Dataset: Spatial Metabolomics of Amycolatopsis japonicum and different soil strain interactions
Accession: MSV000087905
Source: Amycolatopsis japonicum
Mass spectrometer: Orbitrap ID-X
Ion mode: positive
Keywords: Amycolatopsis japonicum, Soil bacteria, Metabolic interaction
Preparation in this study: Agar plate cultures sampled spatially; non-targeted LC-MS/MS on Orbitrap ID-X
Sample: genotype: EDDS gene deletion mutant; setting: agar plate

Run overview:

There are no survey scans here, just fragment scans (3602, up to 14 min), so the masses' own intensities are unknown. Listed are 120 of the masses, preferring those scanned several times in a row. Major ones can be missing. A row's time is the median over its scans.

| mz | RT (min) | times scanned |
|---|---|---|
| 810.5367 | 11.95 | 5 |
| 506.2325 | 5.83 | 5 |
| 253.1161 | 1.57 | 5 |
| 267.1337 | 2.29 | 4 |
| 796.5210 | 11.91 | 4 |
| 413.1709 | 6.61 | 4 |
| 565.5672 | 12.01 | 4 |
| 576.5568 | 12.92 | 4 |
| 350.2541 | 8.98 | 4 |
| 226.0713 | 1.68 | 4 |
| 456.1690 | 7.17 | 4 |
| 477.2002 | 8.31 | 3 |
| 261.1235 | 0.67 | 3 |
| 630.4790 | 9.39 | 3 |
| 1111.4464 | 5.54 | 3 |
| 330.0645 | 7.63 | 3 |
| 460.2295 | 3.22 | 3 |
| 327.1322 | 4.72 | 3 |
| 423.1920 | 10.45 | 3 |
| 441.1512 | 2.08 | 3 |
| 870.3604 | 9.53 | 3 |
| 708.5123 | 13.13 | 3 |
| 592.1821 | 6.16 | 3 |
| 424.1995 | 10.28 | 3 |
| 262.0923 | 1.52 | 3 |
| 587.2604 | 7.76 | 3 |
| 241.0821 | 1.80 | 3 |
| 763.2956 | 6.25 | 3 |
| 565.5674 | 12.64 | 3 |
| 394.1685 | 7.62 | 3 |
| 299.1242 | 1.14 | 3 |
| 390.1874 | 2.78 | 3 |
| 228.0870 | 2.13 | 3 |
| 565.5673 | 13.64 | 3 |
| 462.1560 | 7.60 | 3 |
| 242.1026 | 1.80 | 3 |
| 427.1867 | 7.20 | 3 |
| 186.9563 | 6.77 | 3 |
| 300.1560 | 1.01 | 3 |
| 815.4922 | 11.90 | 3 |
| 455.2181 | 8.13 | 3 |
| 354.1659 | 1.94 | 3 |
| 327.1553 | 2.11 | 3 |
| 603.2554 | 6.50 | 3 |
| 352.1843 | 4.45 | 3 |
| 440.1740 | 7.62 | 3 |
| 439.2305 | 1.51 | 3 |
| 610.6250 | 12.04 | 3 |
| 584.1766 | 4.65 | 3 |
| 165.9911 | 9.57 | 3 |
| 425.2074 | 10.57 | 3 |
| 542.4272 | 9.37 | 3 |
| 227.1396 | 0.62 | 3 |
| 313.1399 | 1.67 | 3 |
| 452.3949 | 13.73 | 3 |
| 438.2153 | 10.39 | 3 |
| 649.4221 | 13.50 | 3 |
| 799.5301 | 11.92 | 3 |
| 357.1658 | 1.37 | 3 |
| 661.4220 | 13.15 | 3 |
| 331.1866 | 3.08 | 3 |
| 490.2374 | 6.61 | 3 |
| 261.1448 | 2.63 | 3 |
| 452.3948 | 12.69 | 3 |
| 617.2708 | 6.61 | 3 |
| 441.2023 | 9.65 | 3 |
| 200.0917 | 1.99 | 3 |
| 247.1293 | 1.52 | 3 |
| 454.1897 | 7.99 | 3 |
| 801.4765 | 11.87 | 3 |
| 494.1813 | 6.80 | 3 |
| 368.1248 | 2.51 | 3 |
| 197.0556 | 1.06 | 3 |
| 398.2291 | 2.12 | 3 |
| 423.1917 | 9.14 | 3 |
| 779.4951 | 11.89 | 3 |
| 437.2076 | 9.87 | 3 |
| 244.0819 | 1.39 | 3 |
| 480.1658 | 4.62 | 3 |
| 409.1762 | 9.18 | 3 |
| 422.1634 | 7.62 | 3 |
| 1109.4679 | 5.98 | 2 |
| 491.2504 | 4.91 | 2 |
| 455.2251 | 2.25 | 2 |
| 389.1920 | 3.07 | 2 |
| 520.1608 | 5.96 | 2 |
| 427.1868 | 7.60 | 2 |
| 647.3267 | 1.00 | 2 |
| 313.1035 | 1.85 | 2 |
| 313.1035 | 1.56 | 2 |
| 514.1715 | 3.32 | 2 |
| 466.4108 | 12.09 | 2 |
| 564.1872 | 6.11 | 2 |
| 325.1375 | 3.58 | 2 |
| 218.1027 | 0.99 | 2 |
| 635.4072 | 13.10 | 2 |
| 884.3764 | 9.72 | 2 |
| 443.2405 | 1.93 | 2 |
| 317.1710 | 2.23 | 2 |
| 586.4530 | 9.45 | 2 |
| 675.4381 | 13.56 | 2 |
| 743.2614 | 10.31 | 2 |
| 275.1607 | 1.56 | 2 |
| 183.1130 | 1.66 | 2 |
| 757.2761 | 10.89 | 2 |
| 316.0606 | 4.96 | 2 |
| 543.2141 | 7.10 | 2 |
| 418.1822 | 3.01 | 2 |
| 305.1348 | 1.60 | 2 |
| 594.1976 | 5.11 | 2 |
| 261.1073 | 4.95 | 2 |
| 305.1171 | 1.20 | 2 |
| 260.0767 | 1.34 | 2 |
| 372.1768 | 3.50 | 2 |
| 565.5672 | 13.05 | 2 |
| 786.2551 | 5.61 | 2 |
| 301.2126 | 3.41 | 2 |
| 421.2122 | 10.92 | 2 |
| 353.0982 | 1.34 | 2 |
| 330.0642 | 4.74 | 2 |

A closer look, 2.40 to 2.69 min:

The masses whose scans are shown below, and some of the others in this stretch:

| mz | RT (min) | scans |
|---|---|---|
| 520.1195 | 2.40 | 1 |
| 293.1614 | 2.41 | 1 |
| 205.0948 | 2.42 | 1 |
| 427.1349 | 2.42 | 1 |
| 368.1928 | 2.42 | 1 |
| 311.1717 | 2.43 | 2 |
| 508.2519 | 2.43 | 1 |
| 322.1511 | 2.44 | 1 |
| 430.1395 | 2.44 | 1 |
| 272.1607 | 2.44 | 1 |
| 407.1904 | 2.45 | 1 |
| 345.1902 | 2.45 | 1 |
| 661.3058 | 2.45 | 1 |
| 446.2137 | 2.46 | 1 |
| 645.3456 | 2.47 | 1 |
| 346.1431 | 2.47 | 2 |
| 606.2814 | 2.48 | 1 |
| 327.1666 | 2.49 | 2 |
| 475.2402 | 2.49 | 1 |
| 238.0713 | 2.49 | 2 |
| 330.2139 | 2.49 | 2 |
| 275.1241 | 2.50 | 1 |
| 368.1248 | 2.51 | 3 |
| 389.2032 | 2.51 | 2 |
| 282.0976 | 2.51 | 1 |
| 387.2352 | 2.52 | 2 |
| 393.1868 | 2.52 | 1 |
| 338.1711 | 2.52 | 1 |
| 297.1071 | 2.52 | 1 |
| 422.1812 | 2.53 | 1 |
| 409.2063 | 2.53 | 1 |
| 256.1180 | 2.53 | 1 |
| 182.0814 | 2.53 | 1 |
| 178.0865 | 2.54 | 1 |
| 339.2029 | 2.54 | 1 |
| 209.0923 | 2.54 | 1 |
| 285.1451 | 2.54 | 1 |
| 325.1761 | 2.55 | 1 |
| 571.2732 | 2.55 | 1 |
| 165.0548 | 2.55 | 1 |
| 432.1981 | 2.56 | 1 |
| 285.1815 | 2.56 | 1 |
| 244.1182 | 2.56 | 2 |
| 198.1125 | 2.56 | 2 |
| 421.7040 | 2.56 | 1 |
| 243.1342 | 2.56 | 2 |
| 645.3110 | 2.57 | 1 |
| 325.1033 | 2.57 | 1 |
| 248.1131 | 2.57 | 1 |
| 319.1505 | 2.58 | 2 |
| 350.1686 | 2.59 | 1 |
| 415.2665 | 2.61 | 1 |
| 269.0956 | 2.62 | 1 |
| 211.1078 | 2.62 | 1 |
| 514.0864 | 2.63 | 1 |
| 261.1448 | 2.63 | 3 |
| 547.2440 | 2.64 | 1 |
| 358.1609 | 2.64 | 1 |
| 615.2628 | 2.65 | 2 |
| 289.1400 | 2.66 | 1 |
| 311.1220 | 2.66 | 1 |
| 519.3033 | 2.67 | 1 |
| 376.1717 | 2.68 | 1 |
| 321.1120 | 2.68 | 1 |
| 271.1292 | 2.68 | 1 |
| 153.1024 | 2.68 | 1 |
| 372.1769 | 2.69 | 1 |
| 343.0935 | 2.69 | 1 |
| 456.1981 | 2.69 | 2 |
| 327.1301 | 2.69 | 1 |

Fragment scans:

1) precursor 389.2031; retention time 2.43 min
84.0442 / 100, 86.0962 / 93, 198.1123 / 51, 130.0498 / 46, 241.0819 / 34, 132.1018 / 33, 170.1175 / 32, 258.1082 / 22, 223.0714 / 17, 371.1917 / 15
Likely formula C16H28N4O7 ([M+H]+, ion C16H29N4O7+). Estimated probability 0.95.
Candidates for C16H28N4O7 [M+H]+, with the chance of each:
- 13% Glu-Gln-Leu, CC(C)CC(NC(=O)C(CCC(N)=O)NC(=O)C(N)CCC(=O)O)C(=O)O
- 87% not listed
Peaks:
- 84.0442 C4H6NO+
- 86.0962 C5H12N+
- 130.0498 C5H8NO3+
- 132.1018 C6H14NO2+
- 170.1175 C9H16NO2+
- 198.1123 C10H16NO3+
- 241.0819 C10H13N2O5+
- 258.1082 C10H16N3O5+
- 371.1917 C16H27N4O6+

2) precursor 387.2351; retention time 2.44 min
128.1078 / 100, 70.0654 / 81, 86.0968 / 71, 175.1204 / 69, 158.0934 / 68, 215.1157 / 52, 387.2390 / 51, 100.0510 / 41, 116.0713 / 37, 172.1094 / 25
Low-mass fragments fit 86.0968 C5H12N+, 70.0654 C4H8N+.

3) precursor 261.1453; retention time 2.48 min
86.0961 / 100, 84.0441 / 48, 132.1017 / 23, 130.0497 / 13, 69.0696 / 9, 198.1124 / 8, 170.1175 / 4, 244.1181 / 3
[M+H]+ of gamma-Glutamylleucine (C11H20N2O5); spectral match. CC(C)CC(NC(=O)CCC(N)C(=O)O)C(=O)O A positional isomer or stereoisomer could give the same spectrum. Belongs to Carboxylic acids and derivatives.
Peaks:
- 84.0441 C4H6NO+
- 86.0961 C5H12N+
- 130.0497 C5H8NO3+
- 132.1017 C6H14NO2+
- 170.1175 C9H16NO2+
- 198.1124 C10H16NO3+
- 244.1181 C11H18NO5+

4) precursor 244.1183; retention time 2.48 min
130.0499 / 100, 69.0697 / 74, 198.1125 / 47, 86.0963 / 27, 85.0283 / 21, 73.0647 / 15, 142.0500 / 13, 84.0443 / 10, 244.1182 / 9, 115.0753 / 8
Comes out with scan 3, and the two masses fit one molecule, C11H20N2O5, as [M+H]+ there and [M+H-NH3]+ here. That would make the ion C11H18NO5+.
Peaks:
- 69.0697 C5H9+
- 73.0647 C4H9O+
- 84.0443 C4H6NO+
- 85.0283 C4H5O2+
- 86.0963 C5H12N+
- 115.0753 C6H11O2+
- 130.0499 C5H8NO3+
- 142.0500 C6H8NO3+
- 198.1125 C10H16NO3+
- 244.1182 precursor

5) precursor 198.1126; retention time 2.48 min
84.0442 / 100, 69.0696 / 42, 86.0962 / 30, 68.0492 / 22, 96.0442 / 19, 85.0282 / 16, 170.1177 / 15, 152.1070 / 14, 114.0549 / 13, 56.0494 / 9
The ion is C10H16NO3+. Estimated probability 1.00. Class: Carboxylic acids and derivatives.
Peaks:
- 56.0494 C3H6N+
- 68.0492 C4H6N+
- 69.0696 C5H9+
- 84.0442 C4H6NO+
- 85.0282 C4H5O2+
- 86.0962 C5H12N+
- 96.0442 C5H6NO+
- 114.0549 C5H8NO2+
- 152.1070 C9H14NO+
- 170.1177 C9H16NO2+

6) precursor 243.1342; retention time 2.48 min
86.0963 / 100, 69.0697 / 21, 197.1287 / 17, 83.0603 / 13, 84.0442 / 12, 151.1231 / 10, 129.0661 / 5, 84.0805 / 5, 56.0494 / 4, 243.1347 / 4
The ion is C11H19N2O4+. Estimated probability 1.00. Class: Carboxylic acids and derivatives.
Peaks:
- 56.0494 C3H6N+
- 69.0697 C5H9+
- 83.0603 C4H7N2+
- 84.0442 C4H6NO+
- 84.0805 C5H10N+
- 86.0963 C5H12N+
- 129.0661 C5H9N2O2+
- 151.1231 C9H15N2+
- 197.1287 C10H17N2O2+
- 243.1347 precursor

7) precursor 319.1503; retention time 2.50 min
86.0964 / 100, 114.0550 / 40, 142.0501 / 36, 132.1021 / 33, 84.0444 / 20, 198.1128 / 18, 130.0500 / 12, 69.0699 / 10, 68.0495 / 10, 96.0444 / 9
Likely formula C13H22N2O7 ([M+H]+, ion C13H23N2O7+). Estimated probability 1.00. Class: Carboxylic acids and derivatives.
Peaks:
- 68.0495 C4H6N+
- 69.0699 C5H9+
- 84.0444 C4H6NO+
- 86.0964 C5H12N+
- 96.0444 C5H6NO+
- 114.0550 C5H8NO2+
- 130.0500 C5H8NO3+
- 132.1021 C6H14NO2+
- 142.0501 C6H8NO3+
- 198.1128 C10H16NO3+

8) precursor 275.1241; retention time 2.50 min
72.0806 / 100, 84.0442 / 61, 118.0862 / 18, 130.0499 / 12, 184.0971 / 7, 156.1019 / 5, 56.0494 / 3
Likely formula C11H18N2O6 ([M+H]+, ion C11H19N2O6+). Estimated probability 0.99. Class: Carboxylic acids and derivatives.
Candidates for C11H18N2O6 [M+H]+, with the chance of each:
- 19% CC(C)C(NC(=O)CCC(NC=O)C(=O)O)C(=O)O (in silico)
- 81% not listed
Peaks:
- 72.0806 C4H10N+
- 84.0442 C4H6NO+
- 118.0862 C5H12NO2+
- 130.0499 C5H8NO3+
- 156.1019 C8H14NO2+
- 184.0971 C9H14NO3+

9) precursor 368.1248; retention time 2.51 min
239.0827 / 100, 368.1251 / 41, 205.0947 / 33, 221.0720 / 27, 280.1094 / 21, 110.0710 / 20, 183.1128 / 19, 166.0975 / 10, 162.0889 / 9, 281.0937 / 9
Precursor loses C5H7NO3 to 239.0827. Low-mass fragments fit 166.0975 C8H12N3O+, 110.0710 C5H8N3+.

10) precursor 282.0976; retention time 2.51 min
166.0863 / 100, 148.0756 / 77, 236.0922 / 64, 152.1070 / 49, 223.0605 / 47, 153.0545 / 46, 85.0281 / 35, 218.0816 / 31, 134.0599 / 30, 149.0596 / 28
Likely formula C13H15NO6 ([M+H]+, ion C13H16NO6+). Estimated probability 0.97. Class: Carboxylic acids and derivatives.
Peaks:
- 85.0281 C4H5O2+
- 134.0599 C8H8NO+
- 148.0756 C9H10NO+
- 149.0596 C9H9O2+
- 152.1070 C9H14NO+
- 153.0545 C8H9O3+
- 166.0863 C9H12NO2+
- 218.0816 C12H12NO3+
- 223.0605 C11H11O5+
- 236.0922 C12H14NO4+

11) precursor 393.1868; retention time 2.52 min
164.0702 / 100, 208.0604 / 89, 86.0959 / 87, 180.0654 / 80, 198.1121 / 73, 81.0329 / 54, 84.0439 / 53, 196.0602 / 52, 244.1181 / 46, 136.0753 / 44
Likely formula C16H28N2O9 ([M+H]+, ion C16H29N2O9+). Estimated probability 0.92.
Peaks:
- 81.0329 C5H5O+
- 84.0439 C4H6NO+
- 86.0959 C5H12N+
- 136.0753 C8H10NO+
- 164.0702 C9H10NO2+
- 180.0654 C9H10NO3+
- 196.0602 C9H10NO4+
- 198.1121 C10H16NO3+
- 208.0604 C10H10NO4+
- 244.1181 C11H18NO5+

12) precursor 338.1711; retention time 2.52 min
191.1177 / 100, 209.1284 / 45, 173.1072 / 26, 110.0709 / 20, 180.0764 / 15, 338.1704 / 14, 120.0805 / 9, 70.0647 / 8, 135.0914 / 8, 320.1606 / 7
The ion is C16H24N3O5+. Estimated probability 0.95. Class: Carboxylic acids and derivatives.
Peaks:
- 70.0647 C4H8N+
- 110.0709 C5H8N3+
- 120.0805 C8H10N+
- 135.0914 C8H11N2+
- 173.1072 C11H13N2+
- 180.0764 C8H10N3O2+
- 191.1177 C11H15N2O+
- 209.1284 C11H17N2O2+
- 320.1606 C16H22N3O4+
- 338.1704 precursor

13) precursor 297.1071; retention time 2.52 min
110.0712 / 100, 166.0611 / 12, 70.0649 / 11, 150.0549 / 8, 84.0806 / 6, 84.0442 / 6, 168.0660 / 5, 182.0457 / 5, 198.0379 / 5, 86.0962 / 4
Appears at about the same time as scan 8, and together they fit one molecule, C11H18N2O6, as [M+H]+ there and [M+Na]+ here. Going by this scan only: Tentative composition C13H17N2O6+. May be an in-source fragment.

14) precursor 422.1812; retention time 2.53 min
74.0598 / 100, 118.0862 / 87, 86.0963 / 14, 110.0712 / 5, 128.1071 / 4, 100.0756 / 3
Candidate ion formulas, none certain: C21H28NO8+, score 0.88. Low-mass fragments fit 118.0862 C5H12NO2+, 86.0963 C5H12N+, 74.0598 C3H8NO+.

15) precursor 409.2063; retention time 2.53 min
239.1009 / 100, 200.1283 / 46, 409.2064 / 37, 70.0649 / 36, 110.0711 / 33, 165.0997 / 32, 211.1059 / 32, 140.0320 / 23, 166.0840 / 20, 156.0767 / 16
Low-mass fragments fit 156.0767 C6H10N3O2+, 110.0711 C5H8N3+, 70.0649 C4H8N+.

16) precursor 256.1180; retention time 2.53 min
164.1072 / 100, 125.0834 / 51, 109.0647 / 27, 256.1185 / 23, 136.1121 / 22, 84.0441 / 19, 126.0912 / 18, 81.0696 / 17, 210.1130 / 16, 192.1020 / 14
Tentative composition C12H18NO5+. Another ion of the same compound would help confirm this. Estimated probability 0.82.
Peaks:
- 81.0696 C6H9+
- 84.0441 C4H6NO+
- 109.0647 C7H9O+
- 126.0912 C7H12NO+
- 136.1121 C9H14N+
- 164.1072 C10H14NO+
- 192.1020 C11H14NO2+
- 210.1130 C11H16NO3+
- 256.1185 precursor

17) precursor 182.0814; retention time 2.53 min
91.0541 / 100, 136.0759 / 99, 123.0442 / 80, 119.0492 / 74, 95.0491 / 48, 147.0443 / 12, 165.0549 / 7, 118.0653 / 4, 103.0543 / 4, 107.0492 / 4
Level 2: Tyrosine | C9H11NO3 | [M+H]+ | NC(Cc1ccc(O)cc1)C(=O)O.
Peaks:
- 91.0541 C7H7+ benzyl/tropylium
- 95.0491 C6H7O+ (piece *c1ccc(O)cc1)
- 103.0543 C8H7+
- 107.0492 C7H7O+ hydroxybenzyl
- 118.0653 C8H8N+
- 119.0492 C8H7O+
- 123.0442 C7H7O2+
- 136.0759 C8H10NO+ tyrosine immonium
- 147.0443 C9H7O2+
- 165.0549 C9H9O3+

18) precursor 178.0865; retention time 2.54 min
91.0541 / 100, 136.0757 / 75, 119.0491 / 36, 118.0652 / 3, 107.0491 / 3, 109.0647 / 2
The ion is C10H12NO2+. Estimated probability 1.00.
Candidates, with the chance of each:
- 19% N-[(E)-2-(4-hydroxyphenyl)ethenyl]acetamide, CC(=O)NC=Cc1ccc(O)cc1 as [M+H]+
- 3% N-acetyloctopamine, CC(=O)NCC(O)c1ccc(O)cc1 as [M+H-H2O]+
- 78% not listed
Peaks:
- 91.0541 C7H7+
- 119.0491 C8H7O+
- 136.0757 C8H10NO+

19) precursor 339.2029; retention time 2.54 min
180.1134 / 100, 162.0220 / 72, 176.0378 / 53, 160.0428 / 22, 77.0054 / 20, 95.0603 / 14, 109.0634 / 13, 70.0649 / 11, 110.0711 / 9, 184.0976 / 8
Low-mass fragments fit 110.0711 C5H8N3+, 95.0603 C5H7N2+, 70.0649 C4H8N+.

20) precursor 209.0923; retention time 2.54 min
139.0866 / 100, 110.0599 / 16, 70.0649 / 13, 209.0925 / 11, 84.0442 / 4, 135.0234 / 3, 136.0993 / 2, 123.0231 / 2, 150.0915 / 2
The ion is C10H13N2O3+. Estimated probability 0.98.
Peaks:
- 70.0649 C4H8N+
- 110.0599 C6H8NO+
- 139.0866 C7H11N2O+
- 209.0925 precursor

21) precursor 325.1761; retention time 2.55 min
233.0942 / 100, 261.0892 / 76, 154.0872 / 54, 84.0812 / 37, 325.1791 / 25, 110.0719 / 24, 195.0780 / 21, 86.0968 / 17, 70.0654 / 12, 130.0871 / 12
Tentative composition C16H25N2O5+. The call may need more than this one scan.

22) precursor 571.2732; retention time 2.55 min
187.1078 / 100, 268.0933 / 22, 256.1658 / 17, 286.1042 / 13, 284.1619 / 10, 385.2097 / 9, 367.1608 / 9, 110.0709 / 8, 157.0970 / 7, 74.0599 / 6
Likely formula C24H38N6O10 ([M+H]+, ion C24H39N6O10+). Estimated probability 0.78.
Peaks:
- 74.0599 C3H8NO+
- 110.0709 C5H8N3+
- 157.0970 C7H13N2O2+
- 187.1078 C8H15N2O3+
- 256.1658 C12H22N3O3+
- 268.0933 C11H14N3O5+
- 284.1619 C15H24O5+•
- 286.1042 C11H16N3O6+

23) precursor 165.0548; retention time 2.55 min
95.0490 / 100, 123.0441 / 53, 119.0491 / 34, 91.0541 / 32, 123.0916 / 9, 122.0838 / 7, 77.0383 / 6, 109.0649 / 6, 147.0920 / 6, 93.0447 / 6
Comes out with scan 17, and the two masses fit one molecule, C9H11NO3, as [M+H]+ there and [M+H-NH3]+ here. The ion is then C9H9O3+.
Peaks:
- 77.0383 C6H5+
- 91.0541 C7H7+
- 95.0490 C6H7O+
- 109.0649 C7H9O+
- 119.0491 C8H7O+
- 123.0441 C7H7O2+

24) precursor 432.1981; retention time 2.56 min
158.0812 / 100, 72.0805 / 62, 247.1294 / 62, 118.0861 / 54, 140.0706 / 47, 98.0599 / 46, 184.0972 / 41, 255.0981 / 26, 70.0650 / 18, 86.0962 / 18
Candidate ion formulas, none certain: C18H30N3O9+, score 0.87. The first would be C18H29N3O9 as [M+H]+. Assuming C18H30N3O9+: assigned product ions: 255.0981 C11H15N2O5+, 247.1294 C10H19N2O5+, 184.0972 C9H14NO3+, 158.0812 C7H12NO3+, 140.0706 C7H10NO2+, 118.0861 C5H12NO2+, 98.0599 C5H8NO+, 86.0962 C5H12N+, 72.0805 C4H10N+, 70.0650 C4H8N+.

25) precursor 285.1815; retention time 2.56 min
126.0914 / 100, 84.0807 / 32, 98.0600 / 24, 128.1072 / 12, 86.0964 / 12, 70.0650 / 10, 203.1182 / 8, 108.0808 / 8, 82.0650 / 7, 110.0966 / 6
Likely formula C14H24N2O4 ([M+H]+, ion C14H25N2O4+). Estimated probability 0.92. Class: Carboxylic acids and derivatives.
Peaks:
- 70.0650 C4H8N+
- 82.0650 C5H8N+
- 84.0807 C5H10N+
- 86.0964 C5H12N+
- 98.0600 C5H8NO+
- 108.0808 C7H10N+
- 110.0966 C7H12N+
- 126.0914 C7H12NO+
- 128.1072 C7H14NO+
- 203.1182 C12H15N2O+

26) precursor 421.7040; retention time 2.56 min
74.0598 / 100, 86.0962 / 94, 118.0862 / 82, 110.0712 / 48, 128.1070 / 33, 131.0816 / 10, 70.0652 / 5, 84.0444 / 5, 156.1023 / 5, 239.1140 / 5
Low-mass fragments fit 131.0816 C5H11N2O2+, 128.1070 C7H14NO+, 118.0862 C5H12NO2+, 110.0712 C5H8N3+, 86.0962 C5H12N+, 74.0598 C3H8NO+.

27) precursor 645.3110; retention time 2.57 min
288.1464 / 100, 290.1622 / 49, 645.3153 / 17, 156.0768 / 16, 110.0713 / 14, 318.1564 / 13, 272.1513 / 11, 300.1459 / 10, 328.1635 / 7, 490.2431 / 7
Low-mass fragments fit 156.0768 C6H10N3O2+, 110.0713 C5H8N3+.

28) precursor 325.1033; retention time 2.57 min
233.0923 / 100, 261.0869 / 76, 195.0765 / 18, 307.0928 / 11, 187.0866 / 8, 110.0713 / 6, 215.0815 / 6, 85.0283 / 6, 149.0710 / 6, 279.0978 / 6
Likely formula C14H16N2O7 ([M+H]+, ion C14H17N2O7+). Estimated probability 0.97. Class: Carboxylic acids and derivatives.
Peaks:
- 85.0283 C4H5O2+
- 149.0710 C8H9N2O+
- 187.0866 C11H11N2O+
- 195.0765 C9H11N2O3+
- 215.0815 C12H11N2O2+
- 233.0923 C12H13N2O3+
- 261.0869 C13H13N2O4+
- 279.0978 C13H15N2O5+
- 307.0928 C14H15N2O6+

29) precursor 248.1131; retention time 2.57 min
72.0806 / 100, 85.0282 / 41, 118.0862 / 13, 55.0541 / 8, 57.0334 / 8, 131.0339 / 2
Likely formula C10H17NO6 ([M+H]+, ion C10H18NO6+). Estimated probability 0.99.
Peaks:
- 55.0541 C4H7+
- 57.0334 C3H5O+
- 72.0806 C4H10N+
- 85.0282 C4H5O2+
- 118.0862 C5H12NO2+

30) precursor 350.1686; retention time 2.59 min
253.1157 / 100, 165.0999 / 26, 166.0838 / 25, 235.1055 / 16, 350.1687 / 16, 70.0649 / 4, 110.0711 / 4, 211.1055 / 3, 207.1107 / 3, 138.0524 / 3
Likely formula C15H25N3O5 ([M+Na]+, ion C15H25N3NaO5+). Estimated probability 0.98. Class: Carboxylic acids and derivatives.
Candidates for C15H25N3O5 [M+Na]+, with the chance of each:
- 17% CC(=O)NCCCCC(NC(C)=O)C(=O)N1CCCC1C(=O)O (in silico)
- 83% not listed
Peaks:
- 165.0999 C7H14N2NaO+
- 166.0838 C7H13NNaO2+
- 235.1055 C10H16N2NaO3+
- 253.1157 C10H18N2NaO4+
- 350.1687 precursor

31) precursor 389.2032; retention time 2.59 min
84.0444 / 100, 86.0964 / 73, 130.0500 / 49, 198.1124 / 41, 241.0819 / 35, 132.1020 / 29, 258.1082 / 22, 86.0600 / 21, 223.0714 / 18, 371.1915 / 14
Likely formula C16H28N4O7 ([M+H]+, ion C16H29N4O7+). Estimated probability 0.95.
Candidates for C16H28N4O7 [M+H]+, with the chance of each:
- 13% Glu-Gln-Leu, CC(C)CC(NC(=O)C(CCC(N)=O)NC(=O)C(N)CCC(=O)O)C(=O)O
- 87% not listed
Peaks:
- 84.0444 C4H6NO+
- 86.0600 C4H8NO+
- 86.0964 C5H12N+
- 130.0500 C5H8NO3+
- 132.1020 C6H14NO2+
- 198.1124 C10H16NO3+
- 241.0819 C10H13N2O5+
- 258.1082 C10H16N3O5+
- 371.1915 C16H27N4O6+

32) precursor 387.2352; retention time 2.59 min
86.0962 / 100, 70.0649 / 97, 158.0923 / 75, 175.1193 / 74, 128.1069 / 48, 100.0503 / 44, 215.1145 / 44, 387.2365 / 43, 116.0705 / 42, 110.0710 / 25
Likely formula C16H30N6O5 ([M+H]+, ion C16H31N6O5+). Estimated probability 0.99. Class: Polypeptides.
Peaks:
- 70.0649 C4H8N+
- 86.0962 C5H12N+
- 100.0503 C3H6N3O+
- 110.0710 C5H8N3+
- 116.0705 C5H10NO2+
- 128.1069 C7H14NO+
- 158.0923 C6H12N3O2+
- 175.1193 C6H15N4O2+
- 215.1145 C8H15N4O3+
- 387.2365 precursor

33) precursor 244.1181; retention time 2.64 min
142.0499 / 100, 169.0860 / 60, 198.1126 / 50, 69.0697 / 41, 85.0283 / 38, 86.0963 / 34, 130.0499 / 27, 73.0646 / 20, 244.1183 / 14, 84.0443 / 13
Elutes with scan 3, and together they fit one molecule, C11H20N2O5, as [M+H]+ there and [M+H-NH3]+ here. The ion is then C11H18NO5+.
Peaks:
- 69.0697 C5H9+
- 73.0646 C4H9O+
- 84.0443 C4H6NO+
- 85.0283 C4H5O2+
- 86.0963 C5H12N+
- 130.0499 C5H8NO3+
- 142.0499 C6H8NO3+
- 169.0860 C9H13O3+
- 198.1126 C10H16NO3+
- 244.1183 precursor

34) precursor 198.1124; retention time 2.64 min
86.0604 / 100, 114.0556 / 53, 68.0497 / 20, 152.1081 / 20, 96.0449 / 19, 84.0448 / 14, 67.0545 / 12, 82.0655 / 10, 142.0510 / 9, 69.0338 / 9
The ion is C10H16NO3+. May be an in-source fragment. Estimated probability 0.99.
Peaks:
- 67.0545 C5H7+
- 68.0497 C4H6N+
- 69.0338 C4H5O+
- 82.0655 C5H8N+
- 84.0448 C4H6NO+
- 86.0604 C4H8NO+
- 96.0449 C5H6NO+
- 114.0556 C5H8NO2+

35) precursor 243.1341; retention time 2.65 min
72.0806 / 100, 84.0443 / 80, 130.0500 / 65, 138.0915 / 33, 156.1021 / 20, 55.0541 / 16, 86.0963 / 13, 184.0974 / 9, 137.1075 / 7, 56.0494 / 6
The ion is C11H19N2O4+. Estimated probability 1.00. Class: Carboxylic acids and derivatives.
Peaks:
- 55.0541 C4H7+
- 56.0494 C3H6N+
- 72.0806 C4H10N+
- 84.0443 C4H6NO+
- 86.0963 C5H12N+
- 130.0500 C5H8NO3+
- 137.1075 C8H13N2+
- 138.0915 C8H12NO+
- 156.1021 C8H14NO2+
- 184.0974 C9H14NO3+

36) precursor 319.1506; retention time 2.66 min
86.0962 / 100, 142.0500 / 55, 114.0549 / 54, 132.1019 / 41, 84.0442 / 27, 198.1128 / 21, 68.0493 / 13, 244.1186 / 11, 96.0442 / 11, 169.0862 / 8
Likely formula C13H22N2O7 ([M+H]+, ion C13H23N2O7+). Estimated probability 1.00.
Peaks:
- 68.0493 C4H6N+
- 84.0442 C4H6NO+
- 86.0962 C5H12N+
- 96.0442 C5H6NO+
- 114.0549 C5H8NO2+
- 132.1019 C6H14NO2+
- 142.0500 C6H8NO3+
- 169.0862 C9H13O3+
- 198.1128 C10H16NO3+
- 244.1186 C11H18NO5+

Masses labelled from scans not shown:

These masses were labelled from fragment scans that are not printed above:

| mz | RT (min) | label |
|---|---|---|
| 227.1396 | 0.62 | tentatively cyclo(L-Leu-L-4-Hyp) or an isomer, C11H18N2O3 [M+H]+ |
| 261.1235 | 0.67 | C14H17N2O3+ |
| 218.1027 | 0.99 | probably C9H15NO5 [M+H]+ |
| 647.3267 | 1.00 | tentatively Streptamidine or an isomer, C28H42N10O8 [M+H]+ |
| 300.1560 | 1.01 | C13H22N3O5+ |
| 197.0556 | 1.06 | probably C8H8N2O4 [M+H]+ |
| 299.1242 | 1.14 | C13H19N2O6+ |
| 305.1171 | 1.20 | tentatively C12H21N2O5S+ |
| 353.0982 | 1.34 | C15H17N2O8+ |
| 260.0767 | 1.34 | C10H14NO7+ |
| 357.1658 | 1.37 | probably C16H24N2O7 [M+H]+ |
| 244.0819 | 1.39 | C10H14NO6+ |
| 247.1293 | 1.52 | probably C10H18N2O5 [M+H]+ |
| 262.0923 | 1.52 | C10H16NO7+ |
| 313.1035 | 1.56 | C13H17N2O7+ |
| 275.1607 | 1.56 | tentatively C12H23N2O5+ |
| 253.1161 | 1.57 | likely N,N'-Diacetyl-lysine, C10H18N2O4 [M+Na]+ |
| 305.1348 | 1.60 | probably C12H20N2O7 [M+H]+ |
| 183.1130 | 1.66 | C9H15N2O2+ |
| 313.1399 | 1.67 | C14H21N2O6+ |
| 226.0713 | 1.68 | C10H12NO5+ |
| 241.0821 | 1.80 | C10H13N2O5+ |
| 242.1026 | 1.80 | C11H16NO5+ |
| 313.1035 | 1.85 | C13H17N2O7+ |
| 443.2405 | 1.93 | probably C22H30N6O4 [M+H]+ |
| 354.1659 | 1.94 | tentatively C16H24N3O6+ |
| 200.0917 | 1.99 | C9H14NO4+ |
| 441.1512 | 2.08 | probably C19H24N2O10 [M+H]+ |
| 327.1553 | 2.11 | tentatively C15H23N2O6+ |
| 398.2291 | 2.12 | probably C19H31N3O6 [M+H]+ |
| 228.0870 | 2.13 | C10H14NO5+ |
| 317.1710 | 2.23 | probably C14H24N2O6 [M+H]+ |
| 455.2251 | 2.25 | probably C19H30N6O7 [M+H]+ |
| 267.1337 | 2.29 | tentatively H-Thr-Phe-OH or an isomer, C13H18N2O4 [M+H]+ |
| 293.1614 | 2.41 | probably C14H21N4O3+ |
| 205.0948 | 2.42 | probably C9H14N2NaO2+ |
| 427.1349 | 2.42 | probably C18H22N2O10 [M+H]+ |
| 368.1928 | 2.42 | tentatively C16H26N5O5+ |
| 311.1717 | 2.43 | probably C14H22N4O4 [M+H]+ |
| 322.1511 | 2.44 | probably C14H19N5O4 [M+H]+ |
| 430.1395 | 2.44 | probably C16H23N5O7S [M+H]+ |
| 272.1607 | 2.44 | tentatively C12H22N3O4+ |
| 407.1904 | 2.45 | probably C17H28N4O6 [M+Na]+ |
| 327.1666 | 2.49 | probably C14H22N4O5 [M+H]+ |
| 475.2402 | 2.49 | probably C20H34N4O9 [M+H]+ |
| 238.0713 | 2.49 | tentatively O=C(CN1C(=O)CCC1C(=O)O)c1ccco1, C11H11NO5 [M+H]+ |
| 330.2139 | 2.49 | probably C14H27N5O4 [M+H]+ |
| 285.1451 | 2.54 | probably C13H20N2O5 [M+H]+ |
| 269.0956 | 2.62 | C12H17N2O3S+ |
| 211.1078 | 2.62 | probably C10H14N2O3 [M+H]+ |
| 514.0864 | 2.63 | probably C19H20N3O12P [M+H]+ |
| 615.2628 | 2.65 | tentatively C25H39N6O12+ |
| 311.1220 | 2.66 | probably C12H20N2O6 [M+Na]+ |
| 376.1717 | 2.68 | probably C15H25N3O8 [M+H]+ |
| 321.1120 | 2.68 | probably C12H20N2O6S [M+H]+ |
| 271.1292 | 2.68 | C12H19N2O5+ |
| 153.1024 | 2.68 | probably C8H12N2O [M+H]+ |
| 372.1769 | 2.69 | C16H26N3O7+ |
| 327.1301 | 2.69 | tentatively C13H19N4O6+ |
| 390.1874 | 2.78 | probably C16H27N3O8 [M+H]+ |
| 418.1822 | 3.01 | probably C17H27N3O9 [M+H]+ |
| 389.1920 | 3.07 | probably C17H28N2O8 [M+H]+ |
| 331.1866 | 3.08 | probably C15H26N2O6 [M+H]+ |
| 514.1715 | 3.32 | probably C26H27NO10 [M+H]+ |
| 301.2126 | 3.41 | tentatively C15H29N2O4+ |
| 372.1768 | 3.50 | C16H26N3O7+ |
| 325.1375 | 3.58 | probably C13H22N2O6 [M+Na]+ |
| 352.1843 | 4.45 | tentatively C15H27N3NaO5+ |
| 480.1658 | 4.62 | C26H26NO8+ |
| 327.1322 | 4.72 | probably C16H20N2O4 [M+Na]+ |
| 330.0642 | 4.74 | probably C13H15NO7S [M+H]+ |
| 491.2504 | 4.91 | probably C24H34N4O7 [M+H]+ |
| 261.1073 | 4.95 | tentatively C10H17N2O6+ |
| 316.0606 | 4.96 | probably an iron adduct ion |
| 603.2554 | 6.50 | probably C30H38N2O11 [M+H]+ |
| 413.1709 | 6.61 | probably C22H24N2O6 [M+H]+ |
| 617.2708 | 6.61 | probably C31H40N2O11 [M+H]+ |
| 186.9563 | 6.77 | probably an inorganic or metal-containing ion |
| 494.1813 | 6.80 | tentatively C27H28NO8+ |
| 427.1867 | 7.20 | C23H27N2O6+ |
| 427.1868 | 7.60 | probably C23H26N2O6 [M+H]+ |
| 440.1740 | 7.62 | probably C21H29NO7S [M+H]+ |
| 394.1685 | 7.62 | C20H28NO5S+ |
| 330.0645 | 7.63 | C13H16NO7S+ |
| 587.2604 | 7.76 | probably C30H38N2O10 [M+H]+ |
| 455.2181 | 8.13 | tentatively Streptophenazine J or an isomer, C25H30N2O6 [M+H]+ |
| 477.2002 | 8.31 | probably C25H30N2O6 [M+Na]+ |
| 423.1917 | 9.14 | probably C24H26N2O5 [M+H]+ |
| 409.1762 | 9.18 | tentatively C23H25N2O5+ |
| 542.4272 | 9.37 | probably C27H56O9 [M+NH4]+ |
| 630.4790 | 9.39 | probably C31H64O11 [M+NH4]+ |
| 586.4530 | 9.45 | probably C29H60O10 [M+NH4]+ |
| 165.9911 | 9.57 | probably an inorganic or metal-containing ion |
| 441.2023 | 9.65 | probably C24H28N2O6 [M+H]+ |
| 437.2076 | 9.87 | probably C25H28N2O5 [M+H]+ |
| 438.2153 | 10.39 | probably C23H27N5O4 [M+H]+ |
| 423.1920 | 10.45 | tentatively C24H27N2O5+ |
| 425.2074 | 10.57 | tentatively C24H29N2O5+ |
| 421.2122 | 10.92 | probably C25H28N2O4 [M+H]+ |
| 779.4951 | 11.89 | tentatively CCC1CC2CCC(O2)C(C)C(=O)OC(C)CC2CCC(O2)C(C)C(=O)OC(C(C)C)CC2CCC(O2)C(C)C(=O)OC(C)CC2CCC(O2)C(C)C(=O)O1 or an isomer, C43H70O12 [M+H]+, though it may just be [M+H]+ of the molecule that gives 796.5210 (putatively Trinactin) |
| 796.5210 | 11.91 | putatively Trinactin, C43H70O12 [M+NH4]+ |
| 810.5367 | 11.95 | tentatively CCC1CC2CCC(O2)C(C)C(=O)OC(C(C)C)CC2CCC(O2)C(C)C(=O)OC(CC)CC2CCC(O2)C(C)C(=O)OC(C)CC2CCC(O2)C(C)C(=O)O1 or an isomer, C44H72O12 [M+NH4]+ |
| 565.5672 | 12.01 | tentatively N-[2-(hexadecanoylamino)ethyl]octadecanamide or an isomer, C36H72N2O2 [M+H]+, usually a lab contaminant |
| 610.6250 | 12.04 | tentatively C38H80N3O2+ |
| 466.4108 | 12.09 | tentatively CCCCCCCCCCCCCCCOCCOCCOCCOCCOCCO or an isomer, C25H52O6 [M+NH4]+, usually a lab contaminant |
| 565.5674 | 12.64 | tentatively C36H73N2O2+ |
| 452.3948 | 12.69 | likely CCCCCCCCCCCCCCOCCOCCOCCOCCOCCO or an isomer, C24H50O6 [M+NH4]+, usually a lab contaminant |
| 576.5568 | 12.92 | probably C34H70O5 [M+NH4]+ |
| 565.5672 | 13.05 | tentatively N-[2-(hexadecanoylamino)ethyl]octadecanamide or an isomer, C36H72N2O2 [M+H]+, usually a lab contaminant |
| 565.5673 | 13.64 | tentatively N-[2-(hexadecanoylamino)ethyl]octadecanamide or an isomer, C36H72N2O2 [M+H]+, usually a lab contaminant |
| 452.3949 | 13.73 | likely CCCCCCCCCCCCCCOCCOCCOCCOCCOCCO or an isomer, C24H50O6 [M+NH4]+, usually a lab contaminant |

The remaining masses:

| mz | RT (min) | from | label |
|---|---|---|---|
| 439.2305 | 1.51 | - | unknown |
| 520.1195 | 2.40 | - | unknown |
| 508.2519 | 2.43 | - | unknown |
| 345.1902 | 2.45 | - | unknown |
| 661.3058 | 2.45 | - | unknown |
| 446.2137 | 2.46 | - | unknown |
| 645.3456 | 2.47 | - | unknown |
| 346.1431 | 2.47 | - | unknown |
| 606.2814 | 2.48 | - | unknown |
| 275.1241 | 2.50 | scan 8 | probably C11H18N2O6 [M+H]+ |
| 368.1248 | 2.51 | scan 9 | unknown |
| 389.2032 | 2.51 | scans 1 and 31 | probably C16H28N4O7 [M+H]+ |
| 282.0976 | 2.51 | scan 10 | probably C13H15NO6 [M+H]+ |
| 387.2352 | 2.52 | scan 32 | probably C16H30N6O5 [M+H]+ |
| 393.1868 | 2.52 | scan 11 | probably C16H28N2O9 [M+H]+ |
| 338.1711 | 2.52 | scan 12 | C16H24N3O5+ |
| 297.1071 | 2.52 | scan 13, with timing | tentatively C13H17N2O6+, though it may just be [M+Na]+ of the molecule that gives 275.1241 (C11H18N2O6) |
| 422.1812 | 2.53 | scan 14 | unknown |
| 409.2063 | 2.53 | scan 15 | unknown |
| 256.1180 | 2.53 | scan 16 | tentatively C12H18NO5+ |
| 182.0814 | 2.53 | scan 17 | putatively Tyrosine, C9H11NO3 [M+H]+ |
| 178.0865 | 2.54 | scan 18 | C10H12NO2+ |
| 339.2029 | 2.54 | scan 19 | unknown |
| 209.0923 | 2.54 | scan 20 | C10H13N2O3+ |
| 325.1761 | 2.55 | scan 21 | tentatively C16H25N2O5+ |
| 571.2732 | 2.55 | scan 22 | probably C24H38N6O10 [M+H]+ |
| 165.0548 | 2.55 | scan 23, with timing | probably [M+H-NH3]+ of the molecule that gives 182.0814 (putatively Tyrosine) |
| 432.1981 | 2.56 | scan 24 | unknown |
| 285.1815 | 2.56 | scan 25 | probably C14H24N2O4 [M+H]+ |
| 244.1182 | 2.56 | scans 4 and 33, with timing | probably [M+H-NH3]+ of the molecule that gives 261.1448 (putatively gamma-Glutamylleucine or an isomer) |
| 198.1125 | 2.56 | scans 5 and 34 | C10H16NO3+ |
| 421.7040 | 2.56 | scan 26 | unknown |
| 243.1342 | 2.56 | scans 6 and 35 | C11H19N2O4+ |
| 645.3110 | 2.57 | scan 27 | unknown |
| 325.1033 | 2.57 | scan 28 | probably C14H16N2O7 [M+H]+ |
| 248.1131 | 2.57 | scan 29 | probably C10H17NO6 [M+H]+ |
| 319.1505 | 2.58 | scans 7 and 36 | probably C13H22N2O7 [M+H]+ |
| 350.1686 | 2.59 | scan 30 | probably C15H25N3O5 [M+Na]+ |
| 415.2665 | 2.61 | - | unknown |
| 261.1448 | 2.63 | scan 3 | putatively gamma-Glutamylleucine or an isomer, C11H20N2O5 [M+H]+ |
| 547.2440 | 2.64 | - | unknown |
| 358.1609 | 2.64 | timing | probably [M+H-H2O]+ of the molecule that gives 376.1717 (C15H25N3O8) |
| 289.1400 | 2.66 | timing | probably [M+H]+ of the molecule that gives 311.1220 (C12H20N2O6) |
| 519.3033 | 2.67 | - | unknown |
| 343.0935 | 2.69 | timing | probably [M+Na]+ of the molecule that gives 321.1120 (C12H20N2O6S) |
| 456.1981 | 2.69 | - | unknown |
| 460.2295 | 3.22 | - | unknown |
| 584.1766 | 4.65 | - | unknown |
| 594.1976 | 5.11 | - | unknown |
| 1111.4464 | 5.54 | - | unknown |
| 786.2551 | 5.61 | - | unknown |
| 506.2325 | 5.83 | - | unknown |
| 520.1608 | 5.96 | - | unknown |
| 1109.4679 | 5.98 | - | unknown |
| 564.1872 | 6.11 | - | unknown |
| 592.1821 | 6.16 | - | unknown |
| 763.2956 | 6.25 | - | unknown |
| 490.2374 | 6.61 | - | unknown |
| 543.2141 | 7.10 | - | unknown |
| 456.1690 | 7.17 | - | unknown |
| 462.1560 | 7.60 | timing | probably [M+Na]+ of the molecule that gives 440.1740 (C21H29NO7S) |
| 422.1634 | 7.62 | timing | probably [M+H-H2O]+ of the molecule that gives 440.1740 (C21H29NO7S) |
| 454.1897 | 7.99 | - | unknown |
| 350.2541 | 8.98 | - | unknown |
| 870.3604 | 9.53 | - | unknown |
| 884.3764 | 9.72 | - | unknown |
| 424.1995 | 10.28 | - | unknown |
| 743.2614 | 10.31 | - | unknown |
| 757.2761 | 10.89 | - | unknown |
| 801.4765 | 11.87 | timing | probably [M+Na]+ of the molecule that gives 796.5210 (putatively Trinactin) |
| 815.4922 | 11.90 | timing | probably [M+Na]+ of the molecule that gives 810.5367 (C44H72O12) |
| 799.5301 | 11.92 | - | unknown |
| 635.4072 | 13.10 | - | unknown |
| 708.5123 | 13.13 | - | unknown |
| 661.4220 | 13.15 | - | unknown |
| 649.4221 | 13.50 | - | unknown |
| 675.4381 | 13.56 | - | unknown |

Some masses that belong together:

- At 2.53 min, 2 masses probably come from one molecule, putatively Tyrosine (C9H11NO3): 182.0814 [M+H]+ and 165.0548 [M+H-NH3]+.
- At 2.63 min, 2 masses probably come from one molecule, putatively gamma-Glutamylleucine or an isomer (C11H20N2O5): 261.1448 [M+H]+ and 244.1182 [M+H-NH3]+.
- At 2.66 min, 2 masses probably come from one molecule, C12H20N2O6: 311.1220 [M+Na]+ and 289.1400 [M+H]+.
- At 2.68 min, 2 masses probably come from one molecule, C15H25N3O8: 376.1717 [M+H]+ and 358.1609 [M+H-H2O]+.
- At 2.68 min, 2 masses probably come from one molecule, C12H20N2O6S: 321.1120 [M+H]+ and 343.0935 [M+Na]+.
- At 7.62 min, 3 masses probably come from one molecule, C21H29NO7S: 440.1740 [M+H]+, 462.1560 [M+Na]+ and 422.1634 [M+H-H2O]+.
- At 11.91 min, 2 masses probably come from one molecule, putatively Trinactin (C43H70O12): 796.5210 [M+NH4]+ and 801.4765 [M+Na]+.
- At 11.95 min, 2 masses probably come from one molecule, tentatively CCC1CC2CCC(O2)C(C)C(=O)OC(C(C)C)CC2CCC(O2)C(C)C(=O)OC(CC)CC2CCC(O2)C(C)C(=O)OC(C)CC2CCC(O2)C(C)C(=O)O1 or an isomer (C44H72O12): 810.5367 [M+NH4]+ and 815.4922 [M+Na]+.